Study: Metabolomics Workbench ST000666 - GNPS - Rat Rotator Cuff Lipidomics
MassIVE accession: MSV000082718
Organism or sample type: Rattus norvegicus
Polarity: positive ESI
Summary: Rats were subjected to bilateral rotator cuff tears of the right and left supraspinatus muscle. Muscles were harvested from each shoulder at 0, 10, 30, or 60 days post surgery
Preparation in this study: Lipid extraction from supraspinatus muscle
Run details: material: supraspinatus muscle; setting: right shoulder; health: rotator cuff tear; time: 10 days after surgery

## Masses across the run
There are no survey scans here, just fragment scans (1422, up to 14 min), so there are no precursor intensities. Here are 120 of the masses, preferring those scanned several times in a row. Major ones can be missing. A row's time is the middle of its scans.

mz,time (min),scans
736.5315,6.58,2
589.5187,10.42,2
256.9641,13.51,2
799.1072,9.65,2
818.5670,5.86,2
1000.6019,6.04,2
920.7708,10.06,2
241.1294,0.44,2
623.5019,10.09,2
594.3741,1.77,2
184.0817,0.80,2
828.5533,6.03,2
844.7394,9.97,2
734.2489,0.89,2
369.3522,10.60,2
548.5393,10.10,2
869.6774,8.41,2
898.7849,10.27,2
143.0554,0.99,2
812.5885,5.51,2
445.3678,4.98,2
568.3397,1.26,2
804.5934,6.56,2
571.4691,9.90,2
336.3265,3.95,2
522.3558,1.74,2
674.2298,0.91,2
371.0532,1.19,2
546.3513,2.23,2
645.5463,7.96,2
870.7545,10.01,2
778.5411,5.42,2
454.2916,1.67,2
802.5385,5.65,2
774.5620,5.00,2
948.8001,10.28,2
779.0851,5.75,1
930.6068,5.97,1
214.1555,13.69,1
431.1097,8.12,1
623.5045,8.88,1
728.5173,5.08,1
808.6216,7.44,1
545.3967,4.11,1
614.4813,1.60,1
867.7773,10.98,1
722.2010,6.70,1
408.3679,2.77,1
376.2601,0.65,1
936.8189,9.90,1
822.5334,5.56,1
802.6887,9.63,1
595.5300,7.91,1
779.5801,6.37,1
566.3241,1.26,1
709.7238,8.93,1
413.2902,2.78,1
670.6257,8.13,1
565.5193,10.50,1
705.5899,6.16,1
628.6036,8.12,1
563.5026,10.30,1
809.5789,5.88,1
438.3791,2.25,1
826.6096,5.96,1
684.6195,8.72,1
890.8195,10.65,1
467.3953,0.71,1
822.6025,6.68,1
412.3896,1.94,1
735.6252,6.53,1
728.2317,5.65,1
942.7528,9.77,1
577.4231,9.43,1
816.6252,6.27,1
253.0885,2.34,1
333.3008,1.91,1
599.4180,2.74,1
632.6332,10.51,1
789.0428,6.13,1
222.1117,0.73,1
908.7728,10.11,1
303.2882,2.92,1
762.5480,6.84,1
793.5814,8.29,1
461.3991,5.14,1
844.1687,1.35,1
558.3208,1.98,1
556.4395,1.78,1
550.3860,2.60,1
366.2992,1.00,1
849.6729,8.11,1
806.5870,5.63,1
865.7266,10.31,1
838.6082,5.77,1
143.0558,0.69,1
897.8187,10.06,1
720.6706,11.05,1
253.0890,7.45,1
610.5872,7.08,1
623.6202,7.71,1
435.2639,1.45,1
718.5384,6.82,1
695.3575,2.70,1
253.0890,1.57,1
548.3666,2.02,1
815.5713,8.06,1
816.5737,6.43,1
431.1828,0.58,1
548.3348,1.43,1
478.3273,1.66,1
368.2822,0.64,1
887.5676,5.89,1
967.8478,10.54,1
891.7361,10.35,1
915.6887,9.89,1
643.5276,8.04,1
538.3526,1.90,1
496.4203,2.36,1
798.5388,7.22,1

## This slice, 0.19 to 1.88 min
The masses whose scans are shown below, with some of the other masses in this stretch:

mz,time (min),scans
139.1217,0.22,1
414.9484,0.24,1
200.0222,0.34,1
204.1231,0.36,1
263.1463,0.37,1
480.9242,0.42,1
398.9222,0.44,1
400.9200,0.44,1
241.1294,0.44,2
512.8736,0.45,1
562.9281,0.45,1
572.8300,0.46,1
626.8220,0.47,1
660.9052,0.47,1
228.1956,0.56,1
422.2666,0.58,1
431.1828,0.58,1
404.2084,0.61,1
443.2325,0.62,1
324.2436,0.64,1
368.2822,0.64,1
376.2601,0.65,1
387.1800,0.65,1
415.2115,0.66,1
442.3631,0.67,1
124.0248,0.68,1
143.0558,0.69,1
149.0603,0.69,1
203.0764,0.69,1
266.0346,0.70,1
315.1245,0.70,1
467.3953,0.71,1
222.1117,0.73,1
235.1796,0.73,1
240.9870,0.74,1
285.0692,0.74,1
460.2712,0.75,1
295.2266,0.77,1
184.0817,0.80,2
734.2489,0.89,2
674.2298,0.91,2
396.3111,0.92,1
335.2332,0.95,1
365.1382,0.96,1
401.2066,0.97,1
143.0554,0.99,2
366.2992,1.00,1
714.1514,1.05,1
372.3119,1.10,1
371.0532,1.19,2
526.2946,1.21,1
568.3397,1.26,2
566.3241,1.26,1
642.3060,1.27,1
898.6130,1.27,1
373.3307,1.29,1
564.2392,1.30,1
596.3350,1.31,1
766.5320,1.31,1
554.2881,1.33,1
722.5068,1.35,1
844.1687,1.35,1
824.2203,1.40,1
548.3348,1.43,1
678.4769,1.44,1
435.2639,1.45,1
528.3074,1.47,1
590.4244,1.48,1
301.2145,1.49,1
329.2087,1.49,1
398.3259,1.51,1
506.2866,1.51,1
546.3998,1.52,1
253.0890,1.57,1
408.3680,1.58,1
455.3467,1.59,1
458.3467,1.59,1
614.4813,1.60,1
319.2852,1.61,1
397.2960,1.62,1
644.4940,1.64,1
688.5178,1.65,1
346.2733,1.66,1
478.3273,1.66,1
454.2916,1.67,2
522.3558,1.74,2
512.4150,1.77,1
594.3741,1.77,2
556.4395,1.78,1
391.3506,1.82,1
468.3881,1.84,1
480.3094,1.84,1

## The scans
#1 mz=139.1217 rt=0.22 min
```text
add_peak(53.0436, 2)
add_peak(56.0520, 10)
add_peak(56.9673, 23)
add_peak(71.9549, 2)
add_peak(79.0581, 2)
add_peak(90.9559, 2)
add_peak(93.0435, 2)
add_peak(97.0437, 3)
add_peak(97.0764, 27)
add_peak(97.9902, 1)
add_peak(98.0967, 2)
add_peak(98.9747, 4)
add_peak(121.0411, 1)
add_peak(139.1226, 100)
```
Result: Small ions: 98.0967 C6H12N+, 97.0764 C5H9N2+.

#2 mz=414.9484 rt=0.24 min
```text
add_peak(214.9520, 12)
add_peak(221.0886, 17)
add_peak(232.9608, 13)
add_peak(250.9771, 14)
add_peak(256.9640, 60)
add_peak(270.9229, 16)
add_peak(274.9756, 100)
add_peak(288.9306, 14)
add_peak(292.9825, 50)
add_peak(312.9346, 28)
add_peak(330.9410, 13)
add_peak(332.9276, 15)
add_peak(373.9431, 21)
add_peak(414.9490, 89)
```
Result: Likely inorganic or metal-containing ion. (p = 0.80)

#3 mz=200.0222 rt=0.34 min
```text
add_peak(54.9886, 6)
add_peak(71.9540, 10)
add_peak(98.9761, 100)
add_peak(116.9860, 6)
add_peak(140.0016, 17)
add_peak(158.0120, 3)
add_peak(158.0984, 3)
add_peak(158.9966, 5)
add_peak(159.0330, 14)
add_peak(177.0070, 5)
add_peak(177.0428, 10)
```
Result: Probably not a sample metabolite as such: calcium adduct ion, CaC6H10NO4+. (p = 0.80)

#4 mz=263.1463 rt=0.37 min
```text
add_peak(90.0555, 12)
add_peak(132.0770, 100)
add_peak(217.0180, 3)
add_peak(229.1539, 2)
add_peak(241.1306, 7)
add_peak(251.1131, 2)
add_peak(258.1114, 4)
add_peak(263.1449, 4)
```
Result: Ion formula C8H19N6O4+; adduct and structure open. (p = 1.00).
Assigned peaks:
- 263.1449 C8H19N6O4+ precursor
- 132.0770 C4H10N3O2+
- 90.0555 C3H8NO2+

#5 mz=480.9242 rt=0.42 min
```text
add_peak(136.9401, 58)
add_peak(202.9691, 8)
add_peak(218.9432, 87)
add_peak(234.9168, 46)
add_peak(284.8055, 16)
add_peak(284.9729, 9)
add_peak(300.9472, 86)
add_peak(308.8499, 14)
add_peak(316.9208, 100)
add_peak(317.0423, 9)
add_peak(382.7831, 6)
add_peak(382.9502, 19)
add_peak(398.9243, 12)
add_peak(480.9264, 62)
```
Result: Likely inorganic or metal-containing ion. (p = 0.80)

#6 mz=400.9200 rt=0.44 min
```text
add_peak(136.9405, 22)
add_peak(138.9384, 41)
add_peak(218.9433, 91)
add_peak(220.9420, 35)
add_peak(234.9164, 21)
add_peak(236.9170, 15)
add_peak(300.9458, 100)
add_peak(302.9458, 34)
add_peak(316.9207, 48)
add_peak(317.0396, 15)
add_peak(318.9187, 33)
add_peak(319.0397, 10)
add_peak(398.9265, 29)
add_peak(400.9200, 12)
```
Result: Likely inorganic or metal-containing ion. (p = 0.80)

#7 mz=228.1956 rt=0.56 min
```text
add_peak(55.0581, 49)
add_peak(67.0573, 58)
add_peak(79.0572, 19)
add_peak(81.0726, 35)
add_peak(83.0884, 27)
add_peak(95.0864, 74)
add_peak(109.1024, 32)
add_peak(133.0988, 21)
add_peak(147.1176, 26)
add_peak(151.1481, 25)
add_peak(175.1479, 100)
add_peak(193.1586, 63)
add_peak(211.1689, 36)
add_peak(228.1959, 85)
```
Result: Ion formula C13H26NO2+; adduct and structure open. (p = 1.00). Class: Fatty Acyls.
Assigned peaks:
- 228.1959 C13H26NO2+ precursor
- 211.1689 C13H23O2+
- 193.1586 C13H21O+
- 175.1479 C13H19+
- 151.1481 C11H19+
- 147.1176 C11H15+
- 109.1024 C8H13+
- 95.0864 C7H11+

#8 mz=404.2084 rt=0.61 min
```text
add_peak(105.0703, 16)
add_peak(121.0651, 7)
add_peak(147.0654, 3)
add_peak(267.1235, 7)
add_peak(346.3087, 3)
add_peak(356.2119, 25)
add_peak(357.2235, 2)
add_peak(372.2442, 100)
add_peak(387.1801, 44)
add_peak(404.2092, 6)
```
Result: Ion formula C22H30NO6+; adduct and structure open. A better scan would help confirm this. Some main peaks are unassigned, so the spectrum may be mixed.

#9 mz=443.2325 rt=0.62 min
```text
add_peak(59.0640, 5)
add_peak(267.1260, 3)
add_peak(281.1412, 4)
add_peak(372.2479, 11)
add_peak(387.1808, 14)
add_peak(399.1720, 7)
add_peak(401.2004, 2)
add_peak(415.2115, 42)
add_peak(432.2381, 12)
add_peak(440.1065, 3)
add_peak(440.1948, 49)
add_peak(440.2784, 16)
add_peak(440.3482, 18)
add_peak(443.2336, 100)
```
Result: Tentative composition C28H31N2O3+.

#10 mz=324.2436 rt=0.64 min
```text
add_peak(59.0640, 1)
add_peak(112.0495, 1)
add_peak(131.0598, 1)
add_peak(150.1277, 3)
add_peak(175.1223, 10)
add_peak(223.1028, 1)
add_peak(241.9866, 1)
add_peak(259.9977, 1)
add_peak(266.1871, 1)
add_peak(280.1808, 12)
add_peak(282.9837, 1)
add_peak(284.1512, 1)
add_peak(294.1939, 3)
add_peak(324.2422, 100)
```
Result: Tentative formulas, best first: C21H30N3+ 0.32. Small ions: 150.1277 C10H16N+, 131.0598 C8H7N2+.

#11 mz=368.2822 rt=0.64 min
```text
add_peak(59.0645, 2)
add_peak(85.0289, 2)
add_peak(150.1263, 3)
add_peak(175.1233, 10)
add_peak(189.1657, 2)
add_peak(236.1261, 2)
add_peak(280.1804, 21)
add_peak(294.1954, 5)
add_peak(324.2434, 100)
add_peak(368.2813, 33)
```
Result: Tentative composition C21H38NO4+. A better scan would help confirm this. Some main peaks are unassigned, so the spectrum may be mixed.

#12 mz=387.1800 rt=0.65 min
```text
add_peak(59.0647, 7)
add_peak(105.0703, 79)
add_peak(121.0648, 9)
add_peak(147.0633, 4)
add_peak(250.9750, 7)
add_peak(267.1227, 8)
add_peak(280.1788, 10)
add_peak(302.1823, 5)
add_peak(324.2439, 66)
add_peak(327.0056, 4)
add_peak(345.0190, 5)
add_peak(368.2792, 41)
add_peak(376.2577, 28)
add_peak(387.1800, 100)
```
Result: Tentative composition C22H27O6+.

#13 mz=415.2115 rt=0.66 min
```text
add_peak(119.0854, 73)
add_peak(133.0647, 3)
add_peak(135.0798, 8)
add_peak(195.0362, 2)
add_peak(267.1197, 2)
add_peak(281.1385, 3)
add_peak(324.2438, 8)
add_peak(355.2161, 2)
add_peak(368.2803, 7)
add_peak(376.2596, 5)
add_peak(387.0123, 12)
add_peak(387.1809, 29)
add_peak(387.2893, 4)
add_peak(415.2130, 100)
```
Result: C24H31O6+; most likely C24H30O6 as [M+H]+. No structure assigned. (p = 0.77).
Ranked candidates for C24H30O6 [M+H]+:
- CCc1ccc(C2OC3COC(c4ccc(CC)cc4)OC3C(C(O)CO)O2)cc1, p=21%
- Dimethyldibenzylidene sorbitol, Cc1ccc(C2OC3COC(c4ccc(C)c(C)c4)OC3C(C(O)CO)O2)cc1C, p=17%
- CCc1cccc(C2OC3COC(c4cccc(CC)c4)OC3C(C(O)CO)O2)c1, p=5%
- other, p=57%
Assigned peaks:
- 415.2130 C24H31O6+ precursor
- 387.1809 C22H27O6+
- 281.1385 C15H21O5+
- 135.0798 C9H11O+
- 119.0854 C9H11+

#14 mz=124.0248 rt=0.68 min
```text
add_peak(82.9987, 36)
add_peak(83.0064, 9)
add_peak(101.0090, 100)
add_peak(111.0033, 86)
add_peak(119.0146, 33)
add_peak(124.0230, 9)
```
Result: Probably not a sample metabolite as such: magnesium adduct ion, MgC4H6NO2+. (p = 0.80)

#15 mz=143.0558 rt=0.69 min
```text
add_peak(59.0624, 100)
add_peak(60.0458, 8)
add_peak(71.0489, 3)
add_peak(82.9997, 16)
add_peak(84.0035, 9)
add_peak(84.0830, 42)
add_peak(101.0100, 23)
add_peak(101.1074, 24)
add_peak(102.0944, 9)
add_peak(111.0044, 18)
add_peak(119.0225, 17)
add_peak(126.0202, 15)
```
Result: Losses from the precursor: C3H6 to 101.0100.

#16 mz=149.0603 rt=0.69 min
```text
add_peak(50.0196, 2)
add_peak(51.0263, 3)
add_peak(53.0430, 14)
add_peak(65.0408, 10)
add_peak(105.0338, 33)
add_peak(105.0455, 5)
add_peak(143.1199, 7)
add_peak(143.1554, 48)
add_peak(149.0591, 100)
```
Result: Tentative composition C9H9O2+.

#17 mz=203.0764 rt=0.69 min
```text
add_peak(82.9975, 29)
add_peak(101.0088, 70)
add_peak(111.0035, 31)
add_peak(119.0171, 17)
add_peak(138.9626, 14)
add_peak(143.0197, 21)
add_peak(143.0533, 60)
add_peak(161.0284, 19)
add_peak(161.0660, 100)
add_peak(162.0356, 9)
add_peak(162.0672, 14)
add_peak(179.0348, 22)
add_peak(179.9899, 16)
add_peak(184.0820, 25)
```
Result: Losses from the precursor: C2H2O to 161.0660, C3H6 to 161.0284.

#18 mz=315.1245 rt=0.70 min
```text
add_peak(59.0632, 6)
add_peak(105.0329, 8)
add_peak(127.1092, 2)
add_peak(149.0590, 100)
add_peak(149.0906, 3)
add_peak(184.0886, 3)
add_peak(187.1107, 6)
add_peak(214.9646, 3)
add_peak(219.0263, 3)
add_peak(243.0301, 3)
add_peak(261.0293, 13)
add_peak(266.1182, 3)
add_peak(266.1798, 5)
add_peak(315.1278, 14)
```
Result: Tentative formulas, best first: C19H15N4O+ 0.09.

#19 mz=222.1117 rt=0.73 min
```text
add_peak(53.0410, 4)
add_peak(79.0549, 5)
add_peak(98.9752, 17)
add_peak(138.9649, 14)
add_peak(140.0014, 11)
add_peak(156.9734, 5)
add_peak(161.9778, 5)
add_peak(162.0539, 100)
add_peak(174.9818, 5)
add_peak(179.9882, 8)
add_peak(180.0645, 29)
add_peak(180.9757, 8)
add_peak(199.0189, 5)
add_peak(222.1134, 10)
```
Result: C12H16NO3+; most likely C12H15NO3 as [M+H]+. No structure assigned. (p = 0.76).
Assigned peaks:
- 222.1134 C12H16NO3+ precursor
- 180.0645 C9H10NO3+
- 162.0539 C9H8NO2+
- 79.0549 C6H7+

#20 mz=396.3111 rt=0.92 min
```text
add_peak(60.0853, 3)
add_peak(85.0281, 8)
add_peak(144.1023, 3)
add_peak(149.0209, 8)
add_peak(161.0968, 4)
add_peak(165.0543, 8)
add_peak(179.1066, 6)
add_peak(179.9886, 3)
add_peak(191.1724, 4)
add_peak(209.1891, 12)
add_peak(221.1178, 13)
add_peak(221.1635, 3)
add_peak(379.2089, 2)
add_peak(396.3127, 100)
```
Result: Tentative composition C23H42NO4+. (p = 0.56).
Assigned peaks:
- 396.3127 C23H42NO4+ precursor
- 209.1891 C14H25O+
- 179.1066 C11H15O2+
- 165.0543 C9H9O3+
- 161.0968 C11H13O+
- 144.1023 C7H14NO2+
- 85.0281 C4H5O2+

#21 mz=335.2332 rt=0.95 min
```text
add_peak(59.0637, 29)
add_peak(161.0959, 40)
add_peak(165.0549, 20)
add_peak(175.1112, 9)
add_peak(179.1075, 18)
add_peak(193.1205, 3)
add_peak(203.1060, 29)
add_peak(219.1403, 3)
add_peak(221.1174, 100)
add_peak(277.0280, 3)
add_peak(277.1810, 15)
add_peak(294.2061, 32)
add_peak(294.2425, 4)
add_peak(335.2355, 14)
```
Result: Ion formula C19H31N2O3+; adduct and structure open. This ion alone may not settle the call. (p = 0.95).
Assigned peaks:
- 335.2355 C19H31N2O3+ precursor
- 294.2061 C17H28NO3+
- 277.1810 C17H25O3+
- 221.1174 C13H17O3+
- 203.1060 C13H15O2+
- 179.1075 C11H15O2+
- 175.1112 C12H15O+
- 165.0549 C9H9O3+
- 161.0959 C11H13O+

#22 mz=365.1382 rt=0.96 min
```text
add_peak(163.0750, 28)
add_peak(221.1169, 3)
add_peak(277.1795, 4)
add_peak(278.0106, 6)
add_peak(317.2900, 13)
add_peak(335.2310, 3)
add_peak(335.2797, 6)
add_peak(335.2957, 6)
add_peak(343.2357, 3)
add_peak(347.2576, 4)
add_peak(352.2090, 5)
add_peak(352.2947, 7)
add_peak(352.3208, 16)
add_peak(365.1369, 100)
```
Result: Tentative composition C20H22NaO5+. This ion alone may not settle the call.

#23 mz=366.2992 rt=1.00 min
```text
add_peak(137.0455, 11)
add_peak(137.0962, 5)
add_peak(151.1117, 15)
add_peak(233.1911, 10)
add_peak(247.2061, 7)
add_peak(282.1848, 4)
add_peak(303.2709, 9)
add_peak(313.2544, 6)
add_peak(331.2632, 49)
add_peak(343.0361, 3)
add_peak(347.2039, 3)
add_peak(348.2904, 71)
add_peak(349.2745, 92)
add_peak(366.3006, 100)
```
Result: Ion formula C22H40NO3+; adduct and structure open. (p = 1.00).
Assigned peaks:
- 366.3006 C22H40NO3+ precursor
- 349.2745 C22H37O3+
- 348.2904 C22H38NO2+
- 331.2632 C22H35O2+
- 313.2544 C22H33O+
- 247.2061 C17H27O+
- 233.1911 C16H25O+
- 151.1117 C10H15O+
- 137.0962 C9H13O+

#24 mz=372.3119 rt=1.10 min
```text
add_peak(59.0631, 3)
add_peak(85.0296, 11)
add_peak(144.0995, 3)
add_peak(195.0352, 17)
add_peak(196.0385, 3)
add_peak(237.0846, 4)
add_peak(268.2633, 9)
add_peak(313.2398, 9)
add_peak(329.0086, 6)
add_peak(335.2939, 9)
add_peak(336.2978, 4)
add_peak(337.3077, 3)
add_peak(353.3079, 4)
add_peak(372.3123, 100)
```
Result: Tentative composition C21H42NO4+.

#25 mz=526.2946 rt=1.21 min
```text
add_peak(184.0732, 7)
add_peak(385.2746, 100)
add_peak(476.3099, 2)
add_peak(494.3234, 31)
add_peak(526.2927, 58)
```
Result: Ion formula C27H45NO7P+; adduct and structure open. (p = 1.00). Class: Glycerophospholipids.
Assigned peaks:
- 526.2927 C27H45NO7P+ precursor
- 385.2746 C25H37O3+
- 184.0732 C5H15NO4P+

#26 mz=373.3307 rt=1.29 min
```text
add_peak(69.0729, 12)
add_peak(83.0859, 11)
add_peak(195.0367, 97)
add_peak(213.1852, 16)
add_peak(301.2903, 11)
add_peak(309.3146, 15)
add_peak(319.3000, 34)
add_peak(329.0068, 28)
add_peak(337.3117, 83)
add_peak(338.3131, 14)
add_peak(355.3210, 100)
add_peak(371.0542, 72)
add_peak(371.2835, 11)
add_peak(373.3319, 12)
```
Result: Ion formula C22H45O4+; adduct and structure open. (p = 0.96).
Ranked candidates for C22H44O4 [M+H]+:
- 13,14-dihydroxy-docosanoic acid, CCCCCCCCC(O)C(O)CCCCCCCCCCCC(=O)O, p=7%
- other, p=93%
Assigned peaks:
- 373.3319 C22H45O4+ precursor
- 355.3210 C22H43O3+
- 337.3117 C22H41O2+
- 319.3000 C22H39O+
- 309.3146 C21H41O+
- 301.2903 C22H37+
- 213.1852 C13H25O2+
- 83.0859 C6H11+

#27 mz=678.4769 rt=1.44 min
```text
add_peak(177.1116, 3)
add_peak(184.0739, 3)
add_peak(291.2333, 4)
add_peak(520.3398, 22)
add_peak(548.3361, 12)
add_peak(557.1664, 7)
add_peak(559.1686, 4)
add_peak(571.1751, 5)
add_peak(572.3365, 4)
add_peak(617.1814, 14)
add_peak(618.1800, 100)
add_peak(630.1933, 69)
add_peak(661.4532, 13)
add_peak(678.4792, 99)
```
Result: Tentative composition C35H68NO11+. A better scan would help confirm this. Some main peaks are unassigned, so the spectrum may be mixed.

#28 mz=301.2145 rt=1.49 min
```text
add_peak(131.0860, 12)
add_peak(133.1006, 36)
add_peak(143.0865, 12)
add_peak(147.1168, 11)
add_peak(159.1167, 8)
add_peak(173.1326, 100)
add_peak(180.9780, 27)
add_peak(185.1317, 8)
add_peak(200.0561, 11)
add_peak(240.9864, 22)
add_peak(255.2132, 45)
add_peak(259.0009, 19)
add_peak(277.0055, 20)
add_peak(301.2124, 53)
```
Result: Small ions: 173.1326 C13H17+, 159.1167 C12H15+, 147.1168 C11H15+, 133.1006 C10H13+.

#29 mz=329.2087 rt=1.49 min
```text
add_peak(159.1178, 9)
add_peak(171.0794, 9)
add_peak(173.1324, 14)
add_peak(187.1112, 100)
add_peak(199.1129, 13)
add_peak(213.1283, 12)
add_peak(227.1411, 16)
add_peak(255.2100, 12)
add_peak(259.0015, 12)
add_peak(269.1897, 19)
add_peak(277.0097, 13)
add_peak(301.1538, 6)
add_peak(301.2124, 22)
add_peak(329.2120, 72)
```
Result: Tentative formulas, best first: C16H29N2O5+ 0.30. Losses from the precursor: CO to 301.2124. Small ions: 173.1324 C13H17+, 159.1178 C12H15+.

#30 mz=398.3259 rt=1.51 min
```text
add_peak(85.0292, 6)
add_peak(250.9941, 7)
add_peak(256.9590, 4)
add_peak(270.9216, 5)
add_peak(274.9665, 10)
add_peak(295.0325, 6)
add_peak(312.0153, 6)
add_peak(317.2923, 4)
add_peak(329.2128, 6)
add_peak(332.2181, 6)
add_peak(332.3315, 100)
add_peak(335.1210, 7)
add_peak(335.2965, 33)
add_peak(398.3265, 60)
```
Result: Tentative composition C23H44NO4+.

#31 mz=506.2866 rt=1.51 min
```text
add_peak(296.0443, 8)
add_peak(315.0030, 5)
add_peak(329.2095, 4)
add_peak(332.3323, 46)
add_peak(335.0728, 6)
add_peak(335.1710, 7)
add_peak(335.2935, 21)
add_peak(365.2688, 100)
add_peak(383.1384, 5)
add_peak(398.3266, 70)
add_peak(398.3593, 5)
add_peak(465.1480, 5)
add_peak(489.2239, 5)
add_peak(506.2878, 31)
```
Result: Tentative formulas, best first: C24H45NO8P+ 0.18. Losses from the precursor: C2H8NO4P to 365.2688.

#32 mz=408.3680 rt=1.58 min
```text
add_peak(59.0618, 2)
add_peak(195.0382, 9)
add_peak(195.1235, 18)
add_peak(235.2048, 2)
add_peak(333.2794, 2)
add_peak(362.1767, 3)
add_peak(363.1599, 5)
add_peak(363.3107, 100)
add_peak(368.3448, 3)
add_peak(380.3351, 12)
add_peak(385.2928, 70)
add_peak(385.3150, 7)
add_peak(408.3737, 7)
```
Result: Losses from the precursor: C2H4 to 380.3351, C2H7N to 363.3107.

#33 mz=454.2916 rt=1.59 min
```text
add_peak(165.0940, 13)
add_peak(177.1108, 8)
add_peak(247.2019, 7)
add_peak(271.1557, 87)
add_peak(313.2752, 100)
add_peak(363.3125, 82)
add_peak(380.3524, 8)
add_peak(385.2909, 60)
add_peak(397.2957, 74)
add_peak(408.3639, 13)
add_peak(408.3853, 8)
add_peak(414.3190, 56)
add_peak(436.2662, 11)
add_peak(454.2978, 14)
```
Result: Lipid: LPE 16:0 (C21H44NO7P, [M+H]+).
Assigned peaks:
- 454.2978 C21H45NO7P+ precursor
- 313.2752 C19H37O3+

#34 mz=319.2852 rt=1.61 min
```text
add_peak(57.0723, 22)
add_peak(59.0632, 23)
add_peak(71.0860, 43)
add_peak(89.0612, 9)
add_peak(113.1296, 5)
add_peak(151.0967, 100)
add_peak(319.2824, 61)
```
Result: C18H39O4+; most likely C18H38O4 as [M+H]+. No structure assigned. (p = 0.94).
Assigned peaks:
- 319.2824 C18H39O4+ precursor
- 151.0967 C6H15O4+
- 71.0860 C5H11+

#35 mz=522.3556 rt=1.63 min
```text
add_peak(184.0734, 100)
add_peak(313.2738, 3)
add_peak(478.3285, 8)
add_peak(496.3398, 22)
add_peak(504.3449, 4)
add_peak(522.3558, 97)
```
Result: Ion formula C26H53NO7P+; adduct and structure open. (p = 0.99).
Assigned peaks:
- 522.3558 C26H53NO7P+ precursor
- 496.3398 C24H51NO7P+
- 478.3285 C24H49NO6P+
- 184.0734 C5H15NO4P+

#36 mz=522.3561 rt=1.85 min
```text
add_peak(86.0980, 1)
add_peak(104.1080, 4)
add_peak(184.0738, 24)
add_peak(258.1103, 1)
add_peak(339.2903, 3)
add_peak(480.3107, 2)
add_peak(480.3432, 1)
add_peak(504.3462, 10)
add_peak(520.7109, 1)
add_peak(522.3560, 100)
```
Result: Lipid: LPC 18:1 (C26H52NO7P, [M+H]+).
Assigned peaks:
- 522.3560 C26H53NO7P+ precursor
- 504.3462 C26H51NO6P+
- 480.3432 C24H51NO6P+
- 480.3107 C23H47NO7P+
- 339.2903 C21H39O3+
- 184.0738 C5H15NO4P+
- 104.1080 C5H14NO+

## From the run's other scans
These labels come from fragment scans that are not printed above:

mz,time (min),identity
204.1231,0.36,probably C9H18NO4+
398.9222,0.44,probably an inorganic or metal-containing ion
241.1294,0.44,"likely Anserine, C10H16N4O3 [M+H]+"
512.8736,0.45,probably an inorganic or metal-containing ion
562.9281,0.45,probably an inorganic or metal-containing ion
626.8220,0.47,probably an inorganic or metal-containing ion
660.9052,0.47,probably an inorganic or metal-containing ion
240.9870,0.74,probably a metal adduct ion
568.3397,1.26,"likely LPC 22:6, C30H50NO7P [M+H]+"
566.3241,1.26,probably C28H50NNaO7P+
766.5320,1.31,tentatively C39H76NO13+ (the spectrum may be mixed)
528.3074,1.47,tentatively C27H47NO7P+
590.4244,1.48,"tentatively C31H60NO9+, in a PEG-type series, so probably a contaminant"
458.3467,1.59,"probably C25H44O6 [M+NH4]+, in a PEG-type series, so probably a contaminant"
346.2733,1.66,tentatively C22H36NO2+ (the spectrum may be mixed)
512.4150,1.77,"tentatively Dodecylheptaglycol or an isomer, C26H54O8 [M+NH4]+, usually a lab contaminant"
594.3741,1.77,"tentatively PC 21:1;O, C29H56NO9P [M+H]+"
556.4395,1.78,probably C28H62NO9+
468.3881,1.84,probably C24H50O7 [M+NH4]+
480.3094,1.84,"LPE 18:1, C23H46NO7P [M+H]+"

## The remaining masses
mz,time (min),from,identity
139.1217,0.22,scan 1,unassigned
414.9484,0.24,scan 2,probably an inorganic or metal-containing ion
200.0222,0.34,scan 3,probably a calcium adduct ion
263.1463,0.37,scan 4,C8H19N6O4+
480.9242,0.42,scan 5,probably an inorganic or metal-containing ion
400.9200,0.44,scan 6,probably an inorganic or metal-containing ion
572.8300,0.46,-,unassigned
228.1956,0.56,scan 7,C13H26NO2+
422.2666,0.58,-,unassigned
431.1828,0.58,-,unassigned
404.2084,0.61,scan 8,probably C22H30NO6+ (the spectrum may be mixed)
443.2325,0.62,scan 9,tentatively C28H31N2O3+
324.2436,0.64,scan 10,unassigned
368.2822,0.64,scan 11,tentatively C21H38NO4+ (the spectrum may be mixed)
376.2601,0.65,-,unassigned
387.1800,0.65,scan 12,tentatively C22H27O6+
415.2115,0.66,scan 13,probably C24H30O6 [M+H]+
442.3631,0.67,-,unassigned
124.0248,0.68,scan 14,probably a magnesium adduct ion
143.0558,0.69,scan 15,unassigned
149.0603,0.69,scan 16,tentatively C9H9O2+
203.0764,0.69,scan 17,unassigned
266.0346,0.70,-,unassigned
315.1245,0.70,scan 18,unassigned
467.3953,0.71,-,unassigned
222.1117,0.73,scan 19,probably C12H15NO3 [M+H]+
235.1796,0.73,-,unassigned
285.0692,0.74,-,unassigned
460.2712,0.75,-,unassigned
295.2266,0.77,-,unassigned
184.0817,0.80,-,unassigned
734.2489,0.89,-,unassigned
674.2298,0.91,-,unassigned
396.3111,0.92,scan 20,tentatively C23H42NO4+
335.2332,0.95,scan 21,probably C19H31N2O3+
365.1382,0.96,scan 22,tentatively C20H22NaO5+
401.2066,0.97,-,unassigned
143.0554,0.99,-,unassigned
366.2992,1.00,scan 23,C22H40NO3+
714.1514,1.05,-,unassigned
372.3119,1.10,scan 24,tentatively C21H42NO4+
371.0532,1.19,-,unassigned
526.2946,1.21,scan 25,C27H45NO7P+
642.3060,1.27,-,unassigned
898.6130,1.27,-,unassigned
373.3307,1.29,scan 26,C22H45O4+
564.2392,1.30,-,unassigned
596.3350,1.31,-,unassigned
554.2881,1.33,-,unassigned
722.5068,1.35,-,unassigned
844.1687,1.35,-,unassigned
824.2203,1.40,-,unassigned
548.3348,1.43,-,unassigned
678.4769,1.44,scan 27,tentatively C35H68NO11+ (the spectrum may be mixed)
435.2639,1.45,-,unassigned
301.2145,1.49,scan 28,unassigned
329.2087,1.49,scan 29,unassigned
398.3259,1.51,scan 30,tentatively C23H44NO4+
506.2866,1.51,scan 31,unassigned
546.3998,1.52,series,"likely a PEG-type polymer or detergent, one of a series with steps of C2H4O"
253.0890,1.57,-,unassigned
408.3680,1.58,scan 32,unassigned
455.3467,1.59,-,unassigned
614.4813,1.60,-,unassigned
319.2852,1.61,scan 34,probably C18H38O4 [M+H]+
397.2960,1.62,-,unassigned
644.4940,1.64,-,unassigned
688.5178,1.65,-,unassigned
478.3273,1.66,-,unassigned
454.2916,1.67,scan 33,"LPE 16:0, C21H44NO7P [M+H]+"
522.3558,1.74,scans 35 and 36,"LPC 18:1, C26H52NO7P [M+H]+"
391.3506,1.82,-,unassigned